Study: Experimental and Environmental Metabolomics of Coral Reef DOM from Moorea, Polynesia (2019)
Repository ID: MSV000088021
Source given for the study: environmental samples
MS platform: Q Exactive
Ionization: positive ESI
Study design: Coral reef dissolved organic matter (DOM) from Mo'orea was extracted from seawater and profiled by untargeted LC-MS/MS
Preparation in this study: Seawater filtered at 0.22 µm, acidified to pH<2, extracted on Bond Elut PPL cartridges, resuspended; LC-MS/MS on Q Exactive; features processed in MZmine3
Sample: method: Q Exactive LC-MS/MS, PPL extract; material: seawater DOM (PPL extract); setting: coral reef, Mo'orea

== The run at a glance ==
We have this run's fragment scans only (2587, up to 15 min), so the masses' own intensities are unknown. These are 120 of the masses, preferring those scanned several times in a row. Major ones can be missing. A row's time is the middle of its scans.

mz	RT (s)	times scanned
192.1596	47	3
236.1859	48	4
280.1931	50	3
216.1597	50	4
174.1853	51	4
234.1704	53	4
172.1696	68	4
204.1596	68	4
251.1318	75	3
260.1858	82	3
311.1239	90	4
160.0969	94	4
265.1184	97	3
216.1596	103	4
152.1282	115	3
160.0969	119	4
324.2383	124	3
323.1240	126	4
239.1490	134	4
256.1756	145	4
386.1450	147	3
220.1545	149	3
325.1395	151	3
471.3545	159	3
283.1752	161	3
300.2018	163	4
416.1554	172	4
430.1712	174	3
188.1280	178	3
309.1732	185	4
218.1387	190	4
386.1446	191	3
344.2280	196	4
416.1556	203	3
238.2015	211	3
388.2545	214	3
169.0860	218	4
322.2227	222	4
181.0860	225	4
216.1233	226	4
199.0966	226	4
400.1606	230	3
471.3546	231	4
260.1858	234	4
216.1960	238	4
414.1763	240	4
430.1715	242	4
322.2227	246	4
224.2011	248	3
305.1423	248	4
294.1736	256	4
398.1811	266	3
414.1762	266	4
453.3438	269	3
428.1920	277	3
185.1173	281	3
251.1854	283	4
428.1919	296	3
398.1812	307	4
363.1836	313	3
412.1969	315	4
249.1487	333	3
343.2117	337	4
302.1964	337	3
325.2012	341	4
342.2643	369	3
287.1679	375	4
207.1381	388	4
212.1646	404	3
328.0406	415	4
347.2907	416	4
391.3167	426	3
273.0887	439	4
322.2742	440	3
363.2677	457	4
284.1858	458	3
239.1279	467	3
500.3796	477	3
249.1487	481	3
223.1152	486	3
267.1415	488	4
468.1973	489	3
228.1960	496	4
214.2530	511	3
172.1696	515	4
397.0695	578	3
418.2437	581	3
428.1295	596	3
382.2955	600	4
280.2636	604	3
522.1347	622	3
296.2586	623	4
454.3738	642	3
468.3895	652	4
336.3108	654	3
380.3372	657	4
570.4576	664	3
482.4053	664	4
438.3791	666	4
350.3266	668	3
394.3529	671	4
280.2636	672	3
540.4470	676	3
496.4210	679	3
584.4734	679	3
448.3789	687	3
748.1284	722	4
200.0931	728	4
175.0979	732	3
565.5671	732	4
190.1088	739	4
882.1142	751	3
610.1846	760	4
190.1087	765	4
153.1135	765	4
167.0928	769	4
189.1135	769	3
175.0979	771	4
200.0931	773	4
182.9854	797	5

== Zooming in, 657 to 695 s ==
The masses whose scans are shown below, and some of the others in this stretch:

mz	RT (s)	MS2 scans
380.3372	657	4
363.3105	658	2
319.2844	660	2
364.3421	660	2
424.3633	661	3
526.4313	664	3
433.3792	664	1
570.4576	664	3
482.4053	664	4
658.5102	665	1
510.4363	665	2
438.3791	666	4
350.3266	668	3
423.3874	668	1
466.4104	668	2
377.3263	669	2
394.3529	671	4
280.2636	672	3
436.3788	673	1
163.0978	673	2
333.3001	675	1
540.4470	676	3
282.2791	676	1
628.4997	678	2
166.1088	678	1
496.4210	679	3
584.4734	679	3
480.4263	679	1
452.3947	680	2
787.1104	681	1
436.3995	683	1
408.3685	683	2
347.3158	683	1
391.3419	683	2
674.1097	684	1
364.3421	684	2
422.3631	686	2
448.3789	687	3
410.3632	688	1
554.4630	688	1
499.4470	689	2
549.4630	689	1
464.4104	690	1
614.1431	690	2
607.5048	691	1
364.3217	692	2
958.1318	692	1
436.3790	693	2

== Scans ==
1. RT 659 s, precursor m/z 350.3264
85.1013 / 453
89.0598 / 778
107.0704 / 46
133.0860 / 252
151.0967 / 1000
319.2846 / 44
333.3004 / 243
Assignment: Likely formula C19H40O4 ([M+NH4]+, ion C19H44NO4+).
Assigned peaks: 85.1013: C6H13+ | 107.0704: C4H11O3+ | 151.0967: C6H15O4+ | 319.2846: C18H39O4+ (CH5N lost) | 333.3004: C19H41O4+ (NH3 lost)
Structure candidates for C19H40O4 [M+NH4]+, most likely first: 0.46 2-[2-(2-tridecoxyethoxy)ethoxy]ethanol, CCCCCCCCCCCCCOCCOCCOCCO | 0.05 2-[2-[2-(11-methyldodecoxy)ethoxy]ethoxy]ethanol, CC(C)CCCCCCCCCCOCCOCCOCCO | 0.03 CCCCCCCCCCCCOCCCOCCOCCO (in silico) | 0.46 other

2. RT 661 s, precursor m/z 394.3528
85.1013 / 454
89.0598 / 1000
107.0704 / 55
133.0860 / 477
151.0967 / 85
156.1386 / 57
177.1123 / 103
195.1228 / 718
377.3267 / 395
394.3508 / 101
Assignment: Likely formula C21H44O5 ([M+NH4]+, ion C21H48NO5+).
Assigned peaks: 85.1013: C6H13+ | 107.0704: C4H11O3+ | 151.0967: C6H15O4+ | 156.1386: C9H18NO+ | 195.1228: C8H19O5+ | 377.3267: C21H45O5+ (NH3 lost) | 394.3508: precursor
Structure candidates for C21H44O5 [M+NH4]+, most likely first: 0.13 2-[2-[2-(2-tridecoxyethoxy)ethoxy]ethoxy]ethanol, CCCCCCCCCCCCCOCCOCCOCCOCCO | 0.06 2-[2-[2-(2-tridecan-7-yloxyethoxy)ethoxy]ethoxy]ethanol, CCCCCCC(CCCCCC)OCCOCCOCCOCCO | 0.04 CCCCCCCCCCCC(C)OCCOCCOCCOCCO (in silico) | 0.77 other

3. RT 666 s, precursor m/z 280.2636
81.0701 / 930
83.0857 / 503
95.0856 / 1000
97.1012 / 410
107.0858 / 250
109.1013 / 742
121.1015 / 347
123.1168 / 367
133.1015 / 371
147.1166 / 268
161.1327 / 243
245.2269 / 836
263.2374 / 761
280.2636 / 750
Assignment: The ion is C18H34NO+. Likely class: Fatty Acyls.
Assigned peaks: 81.0701: C6H9+ | 83.0857: C6H11+ | 95.0856: C7H11+ | 97.1012: C7H13+ | 107.0858: C8H11+ | 109.1013: C8H13+ | 121.1015: C9H13+ | 123.1168: C9H15+ | 133.1015: C10H13+ | 147.1166: C11H15+ | 245.2269: C18H29+ (H2O + NH3 lost) | 263.2374: C18H31O+ (NH3 lost) | 280.2636: precursor

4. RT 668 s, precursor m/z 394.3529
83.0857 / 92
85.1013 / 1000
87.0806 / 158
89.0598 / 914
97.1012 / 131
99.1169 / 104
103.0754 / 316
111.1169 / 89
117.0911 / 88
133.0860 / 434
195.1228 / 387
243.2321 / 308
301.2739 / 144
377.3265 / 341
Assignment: Likely formula C21H44O5 ([M+NH4]+, ion C21H48NO5+). Likely class: Organooxygen compounds.
Assigned peaks: 83.0857: C6H11+ | 85.1013: C6H13+ | 87.0806: C5H11O+ | 97.1012: C7H13+ | 99.1169: C7H15+ | 103.0754: C5H11O2+ | 111.1169: C8H15+ | 117.0911: C6H13O2+ | 195.1228: C8H19O5+ | 301.2739: C18H37O3+ | 377.3265: C21H45O5+ (NH3 lost)
Structure candidates for C21H44O5 [M+NH4]+, most likely first: 0.27 2-[2-[2-(2-tridecoxyethoxy)ethoxy]ethoxy]ethanol, CCCCCCCCCCCCCOCCOCCOCCOCCO | 0.04 CCCCCCCCCCCCOCCCOCCOCCOCCO (in silico) | 0.69 other

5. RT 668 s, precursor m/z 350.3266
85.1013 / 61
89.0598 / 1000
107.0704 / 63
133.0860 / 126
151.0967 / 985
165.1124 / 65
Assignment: Likely formula C19H40O4 ([M+NH4]+, ion C19H44NO4+).
Assigned peaks: 85.1013: C6H13+ | 107.0704: C4H11O3+ | 151.0967: C6H15O4+ | 165.1124: C7H17O4+
Structure candidates for C19H40O4 [M+NH4]+, most likely first: 0.50 2-[2-(2-tridecoxyethoxy)ethoxy]ethanol, CCCCCCCCCCCCCOCCOCCOCCO | 0.09 2-[2-(2-tridecan-2-yloxyethoxy)ethoxy]ethanol, CCCCCCCCCCCC(C)OCCOCCOCCO | 0.41 other

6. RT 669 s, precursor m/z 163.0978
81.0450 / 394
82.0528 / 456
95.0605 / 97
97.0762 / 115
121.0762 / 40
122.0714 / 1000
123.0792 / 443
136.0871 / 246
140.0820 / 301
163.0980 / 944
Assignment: The ion is C8H11N4+.
Assigned peaks: 81.0450: C4H5N2+ (C4H6N2 lost) | 95.0605: C5H7N2+ (C3H4N2 lost) | 97.0762: C5H9N2+ (C3H2N2 lost) | 121.0762: C7H9N2+ (CH2N2 lost) | 122.0714: C6H8N3+ (C2H3N lost) | 123.0792: C6H9N3+• | 136.0871: C7H10N3+ (HCN lost) | 163.0980: precursor

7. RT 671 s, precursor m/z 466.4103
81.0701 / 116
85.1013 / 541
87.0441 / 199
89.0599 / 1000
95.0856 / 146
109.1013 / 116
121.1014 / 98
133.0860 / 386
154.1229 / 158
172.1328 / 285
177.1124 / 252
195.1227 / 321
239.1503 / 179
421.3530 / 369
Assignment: The ion is C25H56NO6+.
Assigned peaks: 81.0701: C6H9+ | 85.1013: C6H13+ | 87.0441: C4H7O2+ | 95.0856: C7H11+ | 109.1013: C8H13+ | 121.1014: C9H13+ | 154.1229: C9H16NO+ | 172.1328: C9H18NO2+ | 195.1227: C8H19O5+ | 421.3530: C23H49O6+ (C2H7N lost)

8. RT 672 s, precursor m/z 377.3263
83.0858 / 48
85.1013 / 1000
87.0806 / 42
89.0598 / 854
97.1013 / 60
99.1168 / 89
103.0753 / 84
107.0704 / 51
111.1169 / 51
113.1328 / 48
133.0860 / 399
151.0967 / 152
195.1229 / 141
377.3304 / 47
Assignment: Comes out with scan 2, and together they fit one molecule, C21H44O5, as [M+NH4]+ there and [M+H]+ here. The ion is then C21H45O5+.
Assigned peaks: 83.0858: C6H11+ | 85.1013: C6H13+ | 87.0806: C5H11O+ | 97.1013: C7H13+ | 99.1168: C7H15+ | 103.0753: C5H11O2+ | 107.0704: C4H11O3+ | 111.1169: C8H15+ | 113.1328: C8H17+ | 151.0967: C6H15O4+ | 195.1229: C8H19O5+ | 377.3304: precursor

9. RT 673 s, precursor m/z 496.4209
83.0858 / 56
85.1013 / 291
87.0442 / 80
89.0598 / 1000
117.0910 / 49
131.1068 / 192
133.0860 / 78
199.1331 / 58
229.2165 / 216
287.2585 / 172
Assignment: Likely formula C26H54O7 ([M+NH4]+, ion C26H58NO7+). Likely class: Organooxygen compounds.
Assigned peaks: 83.0858: C6H11+ | 85.1013: C6H13+ | 87.0442: C4H7O2+ | 117.0910: C6H13O2+ | 131.1068: C7H15O2+ | 199.1331: C11H19O3+ | 229.2165: C14H29O2+

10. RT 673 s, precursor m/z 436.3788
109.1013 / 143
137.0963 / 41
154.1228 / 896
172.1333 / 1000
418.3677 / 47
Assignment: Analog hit: FA 18:1 amide of gamma-aminobutyric acid | [M+H]+ | delta +68.0626 | +C5H8. That gives C27H49NO3 ([M+H]+). The link is tentative.
Assigned peaks: 109.1013: C8H13+ | 154.1228: C9H16NO+ | 172.1333: C9H18NO2+

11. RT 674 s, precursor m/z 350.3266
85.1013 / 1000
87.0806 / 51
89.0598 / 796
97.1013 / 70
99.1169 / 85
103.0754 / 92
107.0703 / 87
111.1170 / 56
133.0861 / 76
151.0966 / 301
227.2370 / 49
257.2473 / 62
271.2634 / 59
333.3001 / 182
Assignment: Likely formula C19H40O4 ([M+NH4]+, ion C19H44NO4+).
Assigned peaks: 85.1013: C6H13+ | 87.0806: C5H11O+ | 97.1013: C7H13+ | 99.1169: C7H15+ | 103.0754: C5H11O2+ | 107.0703: C4H11O3+ | 111.1170: C8H15+ | 151.0966: C6H15O4+ | 257.2473: C16H33O2+ | 271.2634: C17H35O2+ | 333.3001: C19H41O4+ (NH3 lost)
Structure candidates for C19H40O4 [M+NH4]+, most likely first: 0.46 2-[2-(2-tridecoxyethoxy)ethoxy]ethanol, CCCCCCCCCCCCCOCCOCCOCCO | 0.05 2-[2-[2-(11-methyldodecoxy)ethoxy]ethoxy]ethanol, CC(C)CCCCCCCCCCOCCOCCOCCO | 0.03 CCCCCCCCCCCCOCCCOCCOCCO (in silico) | 0.46 other

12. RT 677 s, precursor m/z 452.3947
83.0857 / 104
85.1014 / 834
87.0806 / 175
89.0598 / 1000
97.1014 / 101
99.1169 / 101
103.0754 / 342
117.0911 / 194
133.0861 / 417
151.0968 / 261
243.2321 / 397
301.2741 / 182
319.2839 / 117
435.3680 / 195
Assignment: Likely formula C24H50O6 ([M+NH4]+, ion C24H54NO6+).
Assigned peaks: 83.0857: C6H11+ | 85.1014: C6H13+ | 87.0806: C5H11O+ | 97.1014: C7H13+ | 99.1169: C7H15+ | 103.0754: C5H11O2+ | 117.0911: C6H13O2+ | 151.0968: C6H15O4+ | 243.2321: C15H31O2+ | 319.2839: C18H39O4+ | 435.3680: C24H51O6+ (NH3 lost)
Structure candidates for C24H50O6 [M+NH4]+, most likely first: 0.08 CCCCCCCCCCCCOCC(C)OCC(C)OCCOCCOCCO | 0.07 CCCCCCCCCCCCCCOCCOCCOCCOCCOCCO | 0.85 other

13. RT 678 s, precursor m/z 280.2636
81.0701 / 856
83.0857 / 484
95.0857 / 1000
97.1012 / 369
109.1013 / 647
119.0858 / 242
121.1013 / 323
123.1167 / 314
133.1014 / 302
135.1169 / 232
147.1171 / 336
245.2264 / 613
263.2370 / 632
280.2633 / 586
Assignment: The ion is C18H34NO+.
Assigned peaks: 81.0701: C6H9+ | 83.0857: C6H11+ | 95.0857: C7H11+ | 97.1012: C7H13+ | 109.1013: C8H13+ | 119.0858: C9H11+ | 121.1013: C9H13+ | 123.1167: C9H15+ | 133.1014: C10H13+ | 135.1169: C10H15+ | 147.1171: C11H15+ | 245.2264: C18H29+ (H2O + NH3 lost) | 263.2370: C18H31O+ (NH3 lost) | 280.2633: precursor

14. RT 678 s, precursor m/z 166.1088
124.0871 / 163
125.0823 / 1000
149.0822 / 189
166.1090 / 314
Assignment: The ion is C7H12N5+.
Assigned peaks: 124.0871: C6H10N3+ (CH2N2 lost) | 125.0823: C5H9N4+ (C2H3N lost) | 149.0822: C7H9N4+ (NH3 lost) | 166.1090: precursor

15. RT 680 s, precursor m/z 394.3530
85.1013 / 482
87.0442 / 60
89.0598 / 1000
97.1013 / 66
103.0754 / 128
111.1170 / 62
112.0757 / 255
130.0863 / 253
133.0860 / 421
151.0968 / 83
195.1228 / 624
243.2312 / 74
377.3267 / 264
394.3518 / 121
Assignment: The ion is C21H48NO5+.
Assigned peaks: 85.1013: C6H13+ | 87.0442: C4H7O2+ | 97.1013: C7H13+ | 103.0754: C5H11O2+ | 111.1170: C8H15+ | 151.0968: C6H15O4+ | 195.1228: C8H19O5+ | 377.3267: C21H45O5+ (NH3 lost) | 394.3518: precursor

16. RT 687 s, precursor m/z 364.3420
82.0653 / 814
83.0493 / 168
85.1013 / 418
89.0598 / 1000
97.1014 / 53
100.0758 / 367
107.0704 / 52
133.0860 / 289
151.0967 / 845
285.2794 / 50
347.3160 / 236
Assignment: The ion is C20H46NO4+. Likely class: Organooxygen compounds.
Assigned peaks: 83.0493: C5H7O+ | 85.1013: C6H13+ | 97.1014: C7H13+ | 107.0704: C4H11O3+ | 151.0967: C6H15O4+ | 285.2794: C18H37O2+ | 347.3160: C20H43O4+ (NH3 lost)

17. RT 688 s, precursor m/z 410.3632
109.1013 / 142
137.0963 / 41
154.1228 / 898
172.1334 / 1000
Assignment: Likely formula C25H47NO3 ([M+H]+, ion C25H48NO3+).
Assigned peaks: 109.1013: C8H13+ | 137.0963: C9H13O+ | 154.1228: C9H16NO+ | 172.1334: C9H18NO2+
Structure candidates for C25H47NO3 [M+H]+, most likely first: 0.15 CCCCCCCCCCCCCCCC(=O)NCC1(CC(=O)O)CCCCC1 (in silico) | 0.05 2-(hexadecanoylamino)-6-methyl-5-methylideneheptanoic acid, C=C(CCC(NC(=O)CCCCCCCCCCCCCCC)C(=O)O)C(C)C | 0.80 other

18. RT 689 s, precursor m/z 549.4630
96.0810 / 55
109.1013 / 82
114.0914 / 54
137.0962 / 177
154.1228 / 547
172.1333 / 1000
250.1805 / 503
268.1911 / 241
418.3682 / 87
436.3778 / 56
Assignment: Best ion formula, uncertain: C33H61N2O4+. This ion alone may not settle the call.
Assigned peaks: 96.0810: C6H10N+ | 109.1013: C8H13+ | 114.0914: C6H12NO+ | 137.0962: C9H13O+ | 154.1228: C9H16NO+ | 172.1333: C9H18NO2+ | 250.1805: C15H24NO2+ | 268.1911: C15H26NO3+ | 418.3682: C27H48NO2+ | 436.3778: C27H50NO3+

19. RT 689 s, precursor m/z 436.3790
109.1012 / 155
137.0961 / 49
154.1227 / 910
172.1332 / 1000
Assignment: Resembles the [M+H]+ spectrum of FA 18:1 amide of gamma-aminobutyric acid (m/z 368.3159); the precursor differs by +C5H8. Ion C27H50NO3+, neutral C27H49NO3. Treat the relationship as a lead only.
Assigned peaks: 109.1012: C8H13+ | 137.0961: C9H13O+ | 154.1227: C9H16NO+ | 172.1332: C9H18NO2+

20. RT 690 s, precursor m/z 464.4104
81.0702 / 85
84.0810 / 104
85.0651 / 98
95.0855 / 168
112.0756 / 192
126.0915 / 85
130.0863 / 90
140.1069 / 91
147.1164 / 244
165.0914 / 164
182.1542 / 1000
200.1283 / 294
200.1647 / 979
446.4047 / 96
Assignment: The ion is C29H54NO3+.
Assigned peaks: 81.0702: C6H9+ | 84.0810: C5H10N+ | 85.0651: C5H9O+ | 95.0855: C7H11+ | 112.0756: C6H10NO+ | 126.0915: C7H12NO+ | 130.0863: C6H12NO2+ | 140.1069: C8H14NO+ | 147.1164: C11H15+ | 165.0914: C10H13O2+ | 182.1542: C11H20NO+ | 200.1283: C10H18NO3+ | 200.1647: C11H22NO2+

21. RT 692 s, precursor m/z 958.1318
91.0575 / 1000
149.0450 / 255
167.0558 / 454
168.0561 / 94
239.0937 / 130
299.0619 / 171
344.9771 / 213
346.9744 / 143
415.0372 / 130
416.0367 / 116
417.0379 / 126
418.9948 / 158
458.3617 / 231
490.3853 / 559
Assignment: Fragments with one fitting formula: 168.0561 C10H6N3+, 149.0450 C5H9O5+. No confident formula. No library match.

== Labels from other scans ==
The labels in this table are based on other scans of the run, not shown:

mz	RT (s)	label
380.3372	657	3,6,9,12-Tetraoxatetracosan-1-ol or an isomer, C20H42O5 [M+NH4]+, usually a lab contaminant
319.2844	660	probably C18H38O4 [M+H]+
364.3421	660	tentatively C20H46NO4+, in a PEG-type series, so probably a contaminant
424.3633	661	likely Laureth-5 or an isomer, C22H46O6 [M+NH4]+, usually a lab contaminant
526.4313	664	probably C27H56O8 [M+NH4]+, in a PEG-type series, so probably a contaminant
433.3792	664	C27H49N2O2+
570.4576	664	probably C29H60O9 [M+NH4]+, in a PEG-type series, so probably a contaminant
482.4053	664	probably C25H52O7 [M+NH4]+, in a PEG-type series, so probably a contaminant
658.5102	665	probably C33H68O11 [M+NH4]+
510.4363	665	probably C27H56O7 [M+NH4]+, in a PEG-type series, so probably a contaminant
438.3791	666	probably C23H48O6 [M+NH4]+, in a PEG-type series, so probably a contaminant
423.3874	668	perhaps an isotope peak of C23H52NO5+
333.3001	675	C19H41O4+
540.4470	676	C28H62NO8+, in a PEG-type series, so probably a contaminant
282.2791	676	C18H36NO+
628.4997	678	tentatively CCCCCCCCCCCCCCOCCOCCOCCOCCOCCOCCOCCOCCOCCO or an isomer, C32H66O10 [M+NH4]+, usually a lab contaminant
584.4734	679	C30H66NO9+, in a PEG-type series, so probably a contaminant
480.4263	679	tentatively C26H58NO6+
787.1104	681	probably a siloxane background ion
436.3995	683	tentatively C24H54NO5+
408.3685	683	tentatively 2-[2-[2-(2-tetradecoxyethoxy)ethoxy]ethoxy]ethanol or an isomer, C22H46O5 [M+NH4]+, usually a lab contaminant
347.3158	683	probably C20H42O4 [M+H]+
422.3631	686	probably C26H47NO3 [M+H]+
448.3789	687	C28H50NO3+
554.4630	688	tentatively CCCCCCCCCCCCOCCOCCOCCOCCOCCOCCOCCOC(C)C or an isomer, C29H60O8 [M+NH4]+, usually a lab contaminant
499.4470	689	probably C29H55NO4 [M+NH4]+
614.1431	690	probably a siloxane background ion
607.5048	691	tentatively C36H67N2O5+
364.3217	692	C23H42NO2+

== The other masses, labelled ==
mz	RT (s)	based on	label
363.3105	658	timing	probably [M+H]+ of the molecule that gives 380.3372 (3,6,9,12-Tetraoxatetracosan-1-ol or an isomer), usually a lab contaminant
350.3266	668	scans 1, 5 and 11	probably C19H40O4 [M+NH4]+, in a PEG-type series, so probably a contaminant
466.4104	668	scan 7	C25H56NO6+, in a PEG-type series, so probably a contaminant
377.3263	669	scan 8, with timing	probably [M+H]+ of the molecule that gives 394.3529 (C21H44O5), in a PEG-type series, so probably a contaminant
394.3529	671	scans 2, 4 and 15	probably C21H44O5 [M+NH4]+, in a PEG-type series, so probably a contaminant
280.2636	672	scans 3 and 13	C18H34NO+
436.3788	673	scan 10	probably C27H49NO3 [M+H]+
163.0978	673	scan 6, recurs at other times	C8H11N4+ (perhaps background, or a peak's tail)
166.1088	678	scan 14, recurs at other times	C7H12N5+ (perhaps background, or a peak's tail)
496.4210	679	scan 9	probably C26H54O7 [M+NH4]+, in a PEG-type series, so probably a contaminant
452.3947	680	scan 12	probably C24H50O6 [M+NH4]+, in a PEG-type series, so probably a contaminant
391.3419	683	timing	probably [M+H]+ of the molecule that gives 408.3685 (C22H46O5), usually a lab contaminant
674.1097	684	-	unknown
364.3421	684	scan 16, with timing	probably [M+NH4]+ of the molecule that gives 347.3158 (C20H42O4)
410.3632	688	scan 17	probably C25H47NO3 [M+H]+
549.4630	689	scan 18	tentatively C33H61N2O4+
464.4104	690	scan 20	C29H54NO3+
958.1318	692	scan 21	unknown
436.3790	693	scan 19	probably C27H49NO3 [M+H]+

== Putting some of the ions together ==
- At 657 s, 2 masses probably come from one molecule, 3,6,9,12-Tetraoxatetracosan-1-ol or an isomer (C20H42O5), usually a lab contaminant: 380.3372 [M+NH4]+ and 363.3105 [M+H]+.
- At 671 s, 2 masses probably come from one molecule, C21H44O5, in a PEG-type series, so probably a contaminant: 394.3529 [M+NH4]+ and 377.3263 [M+H]+.
- At 683 s, 2 masses probably come from one molecule, tentatively 2-[2-[2-(2-tetradecoxyethoxy)ethoxy]ethoxy]ethanol or an isomer (C22H46O5), usually a lab contaminant: 408.3685 [M+NH4]+ and 391.3419 [M+H]+.
- At 683 s, 2 masses probably come from one molecule, C20H42O4: 347.3158 [M+H]+ and 364.3421 [M+NH4]+.